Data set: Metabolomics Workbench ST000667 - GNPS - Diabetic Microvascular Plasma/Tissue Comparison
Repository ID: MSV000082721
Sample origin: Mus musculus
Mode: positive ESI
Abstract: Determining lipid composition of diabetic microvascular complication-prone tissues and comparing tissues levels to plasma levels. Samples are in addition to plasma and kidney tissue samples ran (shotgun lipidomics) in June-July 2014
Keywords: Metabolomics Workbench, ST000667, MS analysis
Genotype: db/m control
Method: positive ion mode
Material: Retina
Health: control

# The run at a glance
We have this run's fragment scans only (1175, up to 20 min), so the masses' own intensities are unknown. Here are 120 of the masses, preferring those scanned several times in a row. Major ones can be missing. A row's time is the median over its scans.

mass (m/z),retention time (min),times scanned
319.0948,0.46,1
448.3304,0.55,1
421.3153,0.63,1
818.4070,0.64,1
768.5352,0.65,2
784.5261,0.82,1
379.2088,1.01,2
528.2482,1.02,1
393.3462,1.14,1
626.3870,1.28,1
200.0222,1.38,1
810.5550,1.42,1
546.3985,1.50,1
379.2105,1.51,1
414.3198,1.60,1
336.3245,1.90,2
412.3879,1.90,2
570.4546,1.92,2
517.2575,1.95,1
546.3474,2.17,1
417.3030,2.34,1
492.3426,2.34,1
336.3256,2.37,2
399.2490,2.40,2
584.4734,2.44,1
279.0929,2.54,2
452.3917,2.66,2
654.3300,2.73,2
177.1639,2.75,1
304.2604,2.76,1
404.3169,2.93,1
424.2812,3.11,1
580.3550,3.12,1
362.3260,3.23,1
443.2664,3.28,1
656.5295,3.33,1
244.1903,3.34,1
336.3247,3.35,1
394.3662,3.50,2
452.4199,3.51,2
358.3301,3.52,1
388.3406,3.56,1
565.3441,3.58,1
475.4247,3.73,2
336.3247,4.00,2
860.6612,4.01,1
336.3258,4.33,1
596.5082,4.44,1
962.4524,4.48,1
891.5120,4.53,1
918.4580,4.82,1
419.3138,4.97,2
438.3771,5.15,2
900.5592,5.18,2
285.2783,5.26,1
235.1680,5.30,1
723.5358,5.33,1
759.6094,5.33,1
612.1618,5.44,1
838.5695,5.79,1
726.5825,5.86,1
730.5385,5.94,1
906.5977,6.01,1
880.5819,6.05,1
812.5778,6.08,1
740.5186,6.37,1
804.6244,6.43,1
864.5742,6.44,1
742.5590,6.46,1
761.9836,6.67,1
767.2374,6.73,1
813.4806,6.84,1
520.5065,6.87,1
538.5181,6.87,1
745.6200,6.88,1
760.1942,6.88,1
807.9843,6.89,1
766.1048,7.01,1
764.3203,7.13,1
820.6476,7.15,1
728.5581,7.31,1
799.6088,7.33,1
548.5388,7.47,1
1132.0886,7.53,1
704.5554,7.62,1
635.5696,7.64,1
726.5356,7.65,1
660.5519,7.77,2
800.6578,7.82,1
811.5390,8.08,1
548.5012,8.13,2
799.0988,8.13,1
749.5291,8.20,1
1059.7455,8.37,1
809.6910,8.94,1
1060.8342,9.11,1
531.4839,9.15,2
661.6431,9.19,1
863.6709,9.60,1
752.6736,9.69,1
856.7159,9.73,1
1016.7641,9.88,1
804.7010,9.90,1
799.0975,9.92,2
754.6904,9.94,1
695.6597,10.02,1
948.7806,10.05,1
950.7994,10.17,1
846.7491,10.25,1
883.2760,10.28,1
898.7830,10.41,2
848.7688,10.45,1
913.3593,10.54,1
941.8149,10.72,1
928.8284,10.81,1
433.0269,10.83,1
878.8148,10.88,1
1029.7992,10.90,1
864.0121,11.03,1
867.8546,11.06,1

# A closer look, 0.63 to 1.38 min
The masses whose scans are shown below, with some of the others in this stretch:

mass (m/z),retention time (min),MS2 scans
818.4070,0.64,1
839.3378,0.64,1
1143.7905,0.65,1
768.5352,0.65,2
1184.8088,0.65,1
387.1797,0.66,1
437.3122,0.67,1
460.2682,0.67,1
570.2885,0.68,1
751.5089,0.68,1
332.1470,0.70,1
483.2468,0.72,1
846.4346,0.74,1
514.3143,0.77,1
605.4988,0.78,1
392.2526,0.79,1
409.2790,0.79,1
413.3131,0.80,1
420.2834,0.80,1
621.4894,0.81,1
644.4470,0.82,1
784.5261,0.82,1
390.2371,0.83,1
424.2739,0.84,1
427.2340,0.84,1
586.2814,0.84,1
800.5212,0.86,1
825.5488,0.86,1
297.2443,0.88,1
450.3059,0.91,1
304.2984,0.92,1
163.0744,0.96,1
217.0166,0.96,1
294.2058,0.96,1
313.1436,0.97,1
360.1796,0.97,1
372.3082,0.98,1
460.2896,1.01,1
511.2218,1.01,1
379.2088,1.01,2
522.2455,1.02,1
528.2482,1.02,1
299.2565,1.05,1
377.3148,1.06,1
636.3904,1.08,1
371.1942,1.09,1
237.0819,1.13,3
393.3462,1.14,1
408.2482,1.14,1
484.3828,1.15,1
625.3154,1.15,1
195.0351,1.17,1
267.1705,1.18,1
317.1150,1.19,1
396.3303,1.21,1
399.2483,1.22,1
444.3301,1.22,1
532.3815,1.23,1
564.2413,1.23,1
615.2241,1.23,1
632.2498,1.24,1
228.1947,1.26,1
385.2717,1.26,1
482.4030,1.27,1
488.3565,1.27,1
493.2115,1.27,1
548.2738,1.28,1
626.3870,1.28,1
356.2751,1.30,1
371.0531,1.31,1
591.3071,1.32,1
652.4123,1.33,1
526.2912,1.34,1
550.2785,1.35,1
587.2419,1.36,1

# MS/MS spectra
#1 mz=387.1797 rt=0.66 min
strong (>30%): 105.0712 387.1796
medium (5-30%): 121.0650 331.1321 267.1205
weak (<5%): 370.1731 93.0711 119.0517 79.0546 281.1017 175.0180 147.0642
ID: Likely formula C22H26O6 ([M+H]+, ion C22H27O6+).

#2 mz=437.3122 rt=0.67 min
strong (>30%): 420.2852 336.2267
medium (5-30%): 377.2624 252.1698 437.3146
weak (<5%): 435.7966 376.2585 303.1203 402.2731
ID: Best ion formula, uncertain: C23H41N4O4+.
Peaks:
437.3146 = precursor
420.2852 = C23H38N3O4+ loss of NH3
376.2585 = C21H34N3O3+ loss of C2H7NO
336.2267 = C18H30N3O3+
252.1698 = C13H22N3O2+

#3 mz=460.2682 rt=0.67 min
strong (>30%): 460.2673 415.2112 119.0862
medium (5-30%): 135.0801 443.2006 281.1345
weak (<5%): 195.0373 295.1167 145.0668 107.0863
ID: Best ion formula, uncertain: C26H38NO6+.
Peaks:
460.2673 = precursor
415.2112 = C24H31O6+ loss of C2H7N
295.1167 = C15H19O6+
135.0801 = C9H11O+
119.0862 = C9H11+

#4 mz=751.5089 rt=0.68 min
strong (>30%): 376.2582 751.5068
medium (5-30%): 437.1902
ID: Best ion formula, uncertain: C42H67N6O6+. This ion alone may not settle the call.
Peaks:
751.5068 = precursor
437.1902 = C22H25N6O4+
376.2582 = C21H34N3O3+

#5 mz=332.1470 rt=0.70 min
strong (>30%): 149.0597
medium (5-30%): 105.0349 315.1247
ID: [M+NH4]+ of C18H18O5, probably Diethylene glycol dibenzoate, O=C(OCCOCCOC(=O)c1ccccc1)c1ccccc1. Likely class: Benzene and substituted derivatives.
Peaks:
315.1247 = C18H19O5+ loss of NH3
149.0597 = C9H9O2+
Possible structures for C18H18O5 [M+NH4]+ (probability):
0.87 Diethylene glycol dibenzoate, O=C(OCCOCCOC(=O)c1ccccc1)c1ccccc1
0.13 not listed

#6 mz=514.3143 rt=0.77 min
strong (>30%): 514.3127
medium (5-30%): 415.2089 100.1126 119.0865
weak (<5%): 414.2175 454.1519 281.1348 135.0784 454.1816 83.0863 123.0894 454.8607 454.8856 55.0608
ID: Low-mass fragments fit 119.0865 C9H11+, 100.1126 C6H14N+, 83.0863 C6H11+. No confident formula. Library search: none.

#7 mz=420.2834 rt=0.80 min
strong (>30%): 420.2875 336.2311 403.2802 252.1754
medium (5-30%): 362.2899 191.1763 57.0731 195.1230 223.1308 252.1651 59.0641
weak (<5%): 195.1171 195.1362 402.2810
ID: Best ion formula, uncertain: C23H38N3O4+. A better scan would help confirm this.

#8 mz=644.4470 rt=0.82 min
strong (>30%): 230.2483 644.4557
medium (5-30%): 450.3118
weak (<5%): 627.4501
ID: Candidate ion formulas, none certain: C38H62NO7+ 0.09. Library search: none.

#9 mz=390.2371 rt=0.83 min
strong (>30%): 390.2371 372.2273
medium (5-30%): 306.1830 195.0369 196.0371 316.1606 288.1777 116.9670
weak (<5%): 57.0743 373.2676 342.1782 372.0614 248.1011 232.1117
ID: Best ion formula, uncertain: C21H32N3O4+.
Peaks:
390.2371 = precursor
372.2273 = C21H30N3O3+ loss of H2O
248.1011 = C12H14N3O3+

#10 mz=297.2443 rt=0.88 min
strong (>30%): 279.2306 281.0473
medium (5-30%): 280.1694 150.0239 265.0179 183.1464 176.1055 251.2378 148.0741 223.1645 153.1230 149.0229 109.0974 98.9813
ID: No confident formula. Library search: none.

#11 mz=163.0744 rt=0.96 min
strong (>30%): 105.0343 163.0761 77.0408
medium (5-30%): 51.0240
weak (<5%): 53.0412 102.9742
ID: Likely formula C10H10O2 ([M+H]+, ion C10H11O2+). A better scan would help confirm this.
Peaks:
163.0761 = precursor
105.0343 = C7H5O+ loss of C3H6O
51.0240 = C4H3+
Possible structures for C10H10O2 [M+H]+ (probability):
0.27 1-(7-methoxycyclohepta-1,3,4,6-tetraen-1-yl)ethanone, COC1=CC=C=CC=C1C(C)=O
0.13 Benzoylacetone, CC(=O)CC(=O)c1ccccc1
0.12 [6-(2-methoxyethenyl)cyclohexa-2,4-dien-1-ylidene]methanone, COC=CC1C=CC=CC1=C=O
0.04 CC(O)=CC(=O)c1ccccc1
0.44 not listed

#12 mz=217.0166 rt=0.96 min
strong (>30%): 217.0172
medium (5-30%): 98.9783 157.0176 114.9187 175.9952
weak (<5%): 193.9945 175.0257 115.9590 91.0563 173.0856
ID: Reads as inorganic or metal-containing ion. A better scan would help confirm this.

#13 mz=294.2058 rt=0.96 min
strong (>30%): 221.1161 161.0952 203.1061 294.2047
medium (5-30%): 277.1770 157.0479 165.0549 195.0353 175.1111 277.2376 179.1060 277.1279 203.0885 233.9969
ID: Ion formula C17H28NO3+; adduct and structure open. A better scan would help confirm this.
Peaks:
294.2047 = precursor
221.1161 = C13H17O3+ loss of C4H11N
179.1060 = C11H15O2+
175.1111 = C12H15O+
165.0549 = C9H9O3+
161.0952 = C11H13O+

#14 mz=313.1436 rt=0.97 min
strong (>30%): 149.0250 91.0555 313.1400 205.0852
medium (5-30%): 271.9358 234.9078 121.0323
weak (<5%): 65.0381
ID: Best ion formula, uncertain: C19H21O4+. A better scan would help confirm this.

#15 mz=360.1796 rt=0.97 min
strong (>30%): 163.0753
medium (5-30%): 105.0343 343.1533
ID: [M+NH4]+ of C20H22O5; a weak lead is Di(propylene glycol) dibenzoate, CC(COCC(C)OC(=O)c1ccccc1)OC(=O)c1ccccc1 or something close to it.
Peaks:
343.1533 = C20H23O5+ loss of NH3
163.0753 = C10H11O2+
105.0343 = C7H5O+
Possible structures for C20H22O5 [M+NH4]+ (probability):
0.40 Di(propylene glycol) dibenzoate, CC(COCC(C)OC(=O)c1ccccc1)OC(=O)c1ccccc1
0.08 3-(3-benzoyloxypropoxy)propyl benzoate, O=C(OCCCOCCCOC(=O)c1ccccc1)c1ccccc1
0.04 2-(2-benzoyloxypropoxy)propyl benzoate, CC(COC(=O)c1ccccc1)OCC(C)OC(=O)c1ccccc1
0.03 2-(1-benzoyloxypropan-2-yloxy)propyl benzoate, CC(COC(=O)c1ccccc1)OC(C)COC(=O)c1ccccc1
0.45 not listed

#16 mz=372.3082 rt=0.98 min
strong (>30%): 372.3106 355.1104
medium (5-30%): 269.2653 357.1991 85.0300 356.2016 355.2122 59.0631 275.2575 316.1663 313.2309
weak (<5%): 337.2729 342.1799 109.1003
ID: Ion formula C21H42NO4+; adduct and structure open. A better scan would help confirm this.

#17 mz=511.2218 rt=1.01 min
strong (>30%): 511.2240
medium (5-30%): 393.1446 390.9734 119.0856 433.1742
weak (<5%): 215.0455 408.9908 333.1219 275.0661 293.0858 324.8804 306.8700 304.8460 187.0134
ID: Neutral losses: C6H6 to 433.1742. Low-mass fragments fit 119.0856 C9H11+. No confident formula. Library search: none.

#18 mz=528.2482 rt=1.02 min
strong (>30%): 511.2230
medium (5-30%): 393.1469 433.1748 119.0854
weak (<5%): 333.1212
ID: Neutral losses: NH3 to 511.2230. Candidate ion formulas, none certain: C31H34N3O5+ 0.57; C26H39N3NaO5S+ 0.11. Under C31H34N3O5+: fragment formulas: 511.2230 C31H31N2O5+, 433.1748 C25H25N2O5+, 119.0854 C9H11+. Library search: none.

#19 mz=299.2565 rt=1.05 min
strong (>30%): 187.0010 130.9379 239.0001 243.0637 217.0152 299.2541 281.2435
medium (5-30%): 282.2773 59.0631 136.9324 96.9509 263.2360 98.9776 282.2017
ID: Best ion formula, uncertain: C18H35O3+. Some main peaks are unassigned, so the spectrum may be mixed.

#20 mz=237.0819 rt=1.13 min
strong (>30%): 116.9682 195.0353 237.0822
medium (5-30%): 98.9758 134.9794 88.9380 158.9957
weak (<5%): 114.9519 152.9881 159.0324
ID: Reads as inorganic or metal-containing ion.

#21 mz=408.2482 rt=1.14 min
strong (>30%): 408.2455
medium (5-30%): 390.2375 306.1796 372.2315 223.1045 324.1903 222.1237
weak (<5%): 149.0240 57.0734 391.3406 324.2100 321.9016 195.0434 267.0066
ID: Neutral losses: H2O to 390.2375. No confident formula. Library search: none.

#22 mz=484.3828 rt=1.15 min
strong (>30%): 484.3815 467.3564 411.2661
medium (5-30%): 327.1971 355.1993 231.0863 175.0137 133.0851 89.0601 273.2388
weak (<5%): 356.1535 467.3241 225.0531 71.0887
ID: Best ion formula, uncertain: C24H54NO8+.

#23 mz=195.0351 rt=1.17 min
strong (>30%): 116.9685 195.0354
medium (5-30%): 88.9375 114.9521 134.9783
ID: Reads as inorganic or metal-containing ion.

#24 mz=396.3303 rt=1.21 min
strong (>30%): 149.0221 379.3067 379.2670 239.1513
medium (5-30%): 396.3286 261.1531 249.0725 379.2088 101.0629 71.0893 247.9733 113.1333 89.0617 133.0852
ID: Neutral losses: NH3 to 379.3067. Low-mass fragments fit 113.1333 C8H17+. No confident formula. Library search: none.

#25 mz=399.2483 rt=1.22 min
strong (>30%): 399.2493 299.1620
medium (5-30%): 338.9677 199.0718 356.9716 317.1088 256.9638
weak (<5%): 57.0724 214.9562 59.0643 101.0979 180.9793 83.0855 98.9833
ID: [M+H]+ of C18H39O7P; probably Tri(butoxyethyl)phosphate, CCCCOCCOP(=O)(OCCOCCCC)OCCOCCCC or a near isomer.
Peaks:
399.2493 = precursor
299.1620 = C12H28O6P+
199.0718 = C6H16O5P+
Possible structures for C18H39O7P [M+H]+ (probability):
0.39 Tri(butoxyethyl)phosphate, CCCCOCCOP(=O)(OCCOCCCC)OCCOCCCC
0.61 not listed

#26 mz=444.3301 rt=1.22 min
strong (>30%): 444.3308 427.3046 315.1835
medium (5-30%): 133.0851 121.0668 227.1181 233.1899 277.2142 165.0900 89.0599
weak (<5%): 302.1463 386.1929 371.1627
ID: [M+NH4]+ of C24H42O6, probably CC(C)(C)CC(C)(C)c1ccc(OCCOCCOCCOCCOCCO)cc1. Likely class: Benzene and substituted derivatives. A better scan would help confirm this.
Peaks:
444.3308 = precursor
427.3046 = C24H43O6+ loss of NH3
233.1899 = C16H25O+
165.0900 = C10H13O2+
Possible structures for C24H42O6 [M+NH4]+ (probability):
0.71 CC(C)(C)CC(C)(C)c1ccc(OCCOCCOCCOCCOCCO)cc1
0.29 not listed

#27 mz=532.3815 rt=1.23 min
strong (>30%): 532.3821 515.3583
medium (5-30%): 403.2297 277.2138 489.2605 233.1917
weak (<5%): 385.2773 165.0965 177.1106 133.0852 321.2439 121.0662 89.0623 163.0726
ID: Tentatively CC(C)(C)CC(C)(C)c1ccc(OCCOCCOCCOCCOCCOCCOCCO)cc1 (C28H50O8, [M+NH4]+). Likely class: Benzene and substituted derivatives. A better scan would help confirm this.
Peaks:
532.3821 = precursor
515.3583 = C28H51O8+ loss of NH3
403.2297 = C20H35O8+
Possible structures for C28H50O8 [M+NH4]+ (probability):
0.67 CC(C)(C)CC(C)(C)c1ccc(OCCOCCOCCOCCOCCOCCOCCO)cc1
0.03 CCCCCC(C)(C)c1ccc(OCCOCCOCCOCCOCCOCCOCCO)cc1
0.30 not listed

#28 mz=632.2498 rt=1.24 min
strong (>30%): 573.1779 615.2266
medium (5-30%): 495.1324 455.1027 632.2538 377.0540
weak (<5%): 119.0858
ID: Neutral losses: NH3 to 615.2266, C3H9N to 573.1779. Candidate ion formulas, none certain: C28H42NO15+ 0.44; C34H39N3O7P+ 0.18; C32H42NO10S+ 0.13. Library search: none.

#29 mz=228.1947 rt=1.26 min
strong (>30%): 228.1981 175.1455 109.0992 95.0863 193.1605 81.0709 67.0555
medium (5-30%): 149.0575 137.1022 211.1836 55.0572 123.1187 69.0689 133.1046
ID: Low-mass fragments fit 95.0863 C7H11+, 69.0689 C5H9+. No confident formula. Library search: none.

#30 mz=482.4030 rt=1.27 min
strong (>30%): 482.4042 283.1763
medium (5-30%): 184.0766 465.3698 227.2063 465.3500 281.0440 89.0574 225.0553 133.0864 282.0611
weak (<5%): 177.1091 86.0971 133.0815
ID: Low-mass fragments fit 133.0864 C6H13O3+, 86.0971 C5H12N+. No confident formula. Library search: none.

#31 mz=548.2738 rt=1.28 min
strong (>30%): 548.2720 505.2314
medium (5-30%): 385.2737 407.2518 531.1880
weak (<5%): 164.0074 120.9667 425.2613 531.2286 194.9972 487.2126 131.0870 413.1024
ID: Tentatively the lipid LPE 22:6 (C27H44NO7P, [M+Na]+).
Peaks:
548.2720 = precursor
505.2314 = C25H39NaO7P+ loss of C2H5N
164.0074 = C2H8NNaO4P+

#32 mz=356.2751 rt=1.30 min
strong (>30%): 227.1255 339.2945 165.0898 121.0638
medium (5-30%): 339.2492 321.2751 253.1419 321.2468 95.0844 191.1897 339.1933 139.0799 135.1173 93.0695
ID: Neutral losses: NH3 to 339.2492. Low-mass fragments fit 135.1173 C10H15+, 93.0695 C7H9+. No confident formula. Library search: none.

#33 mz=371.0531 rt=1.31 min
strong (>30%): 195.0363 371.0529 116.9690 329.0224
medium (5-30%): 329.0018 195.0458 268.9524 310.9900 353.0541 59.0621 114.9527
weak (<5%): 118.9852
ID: Reads as metal adduct ion. A better scan would help confirm this.

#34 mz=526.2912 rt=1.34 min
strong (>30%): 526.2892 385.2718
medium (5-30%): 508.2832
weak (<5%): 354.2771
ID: Appears at about the same time as scan 31, and together they fit one molecule, C27H44NO7P, as [M+Na]+ there and [M+H]+ here. Fragments are those of a lysophosphatidylethanolamine. Mass fits LPE 22:6, C27H44NO7P, as [M+H]+.
Peaks:
526.2892 = precursor
508.2832 = C27H43NO6P+ loss of H2O

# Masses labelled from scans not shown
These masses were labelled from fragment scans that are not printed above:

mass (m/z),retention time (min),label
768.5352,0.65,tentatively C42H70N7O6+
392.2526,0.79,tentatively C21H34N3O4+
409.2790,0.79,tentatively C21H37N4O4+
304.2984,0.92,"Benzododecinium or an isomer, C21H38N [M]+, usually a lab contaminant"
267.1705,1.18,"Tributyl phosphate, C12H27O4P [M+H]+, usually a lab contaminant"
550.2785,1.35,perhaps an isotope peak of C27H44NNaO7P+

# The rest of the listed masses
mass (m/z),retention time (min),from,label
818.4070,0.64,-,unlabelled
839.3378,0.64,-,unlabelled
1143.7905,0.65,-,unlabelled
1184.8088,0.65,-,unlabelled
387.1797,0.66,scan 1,probably C22H26O6 [M+H]+
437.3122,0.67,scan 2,tentatively C23H41N4O4+
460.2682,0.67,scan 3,tentatively C26H38NO6+
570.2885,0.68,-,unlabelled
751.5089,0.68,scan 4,tentatively C42H67N6O6+
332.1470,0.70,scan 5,"likely Diethylene glycol dibenzoate, C18H18O5 [M+NH4]+, usually a lab contaminant"
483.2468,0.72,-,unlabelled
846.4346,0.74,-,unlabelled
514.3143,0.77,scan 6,unlabelled
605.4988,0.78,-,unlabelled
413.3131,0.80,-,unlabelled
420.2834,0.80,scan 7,tentatively C23H38N3O4+
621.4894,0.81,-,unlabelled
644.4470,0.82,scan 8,unlabelled
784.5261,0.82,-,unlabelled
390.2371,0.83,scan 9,tentatively C21H32N3O4+
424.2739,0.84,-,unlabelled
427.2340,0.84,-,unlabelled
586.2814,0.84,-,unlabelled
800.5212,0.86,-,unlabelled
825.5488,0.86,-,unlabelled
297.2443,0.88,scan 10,unlabelled
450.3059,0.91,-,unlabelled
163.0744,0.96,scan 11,probably C10H10O2 [M+H]+
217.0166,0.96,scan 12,probably an inorganic or metal-containing ion
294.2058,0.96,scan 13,probably C17H28NO3+
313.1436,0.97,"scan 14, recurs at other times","tentatively C19H21O4+ (perhaps background, or a peak's tail)"
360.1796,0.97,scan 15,"tentatively Di(propylene glycol) dibenzoate or an isomer, C20H22O5 [M+NH4]+, usually a lab contaminant"
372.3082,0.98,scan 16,probably C21H42NO4+
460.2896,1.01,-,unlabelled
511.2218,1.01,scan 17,unlabelled
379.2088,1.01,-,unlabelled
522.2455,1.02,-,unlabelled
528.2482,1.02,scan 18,unlabelled
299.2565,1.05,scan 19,tentatively C18H35O3+ (the spectrum may be mixed)
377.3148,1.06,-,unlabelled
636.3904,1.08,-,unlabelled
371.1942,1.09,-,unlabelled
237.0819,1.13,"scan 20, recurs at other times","probably an inorganic or metal-containing ion (perhaps background, or a peak's tail)"
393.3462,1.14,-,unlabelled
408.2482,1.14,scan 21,unlabelled
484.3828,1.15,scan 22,tentatively C24H54NO8+
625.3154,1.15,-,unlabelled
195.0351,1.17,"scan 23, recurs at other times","probably an inorganic or metal-containing ion (perhaps background, or a peak's tail)"
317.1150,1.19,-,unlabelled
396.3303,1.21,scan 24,unlabelled
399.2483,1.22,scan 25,"likely Tri(butoxyethyl)phosphate or an isomer, C18H39O7P [M+H]+, usually a lab contaminant"
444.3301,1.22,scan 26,"likely CC(C)(C)CC(C)(C)c1ccc(OCCOCCOCCOCCOCCO)cc1, C24H42O6 [M+NH4]+, usually a lab contaminant"
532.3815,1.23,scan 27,"tentatively CC(C)(C)CC(C)(C)c1ccc(OCCOCCOCCOCCOCCOCCOCCO)cc1, C28H50O8 [M+NH4]+, usually a lab contaminant"
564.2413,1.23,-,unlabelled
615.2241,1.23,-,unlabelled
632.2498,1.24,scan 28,unlabelled
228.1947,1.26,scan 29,unlabelled
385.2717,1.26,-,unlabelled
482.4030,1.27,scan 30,unlabelled
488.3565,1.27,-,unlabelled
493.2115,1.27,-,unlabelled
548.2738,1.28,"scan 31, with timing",probably [M+Na]+ of the molecule that gives 526.2912 (LPE 22:6)
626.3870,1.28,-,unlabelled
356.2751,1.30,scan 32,unlabelled
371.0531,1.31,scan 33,probably a metal adduct ion
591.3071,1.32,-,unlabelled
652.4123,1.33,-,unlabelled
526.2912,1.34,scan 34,"LPE 22:6, C27H44NO7P [M+H]+"
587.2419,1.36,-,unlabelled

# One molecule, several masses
- At 1.34 min, 2 masses probably come from one molecule, LPE 22:6 (C27H44NO7P): 526.2912 [M+H]+ and 548.2738 [M+Na]+.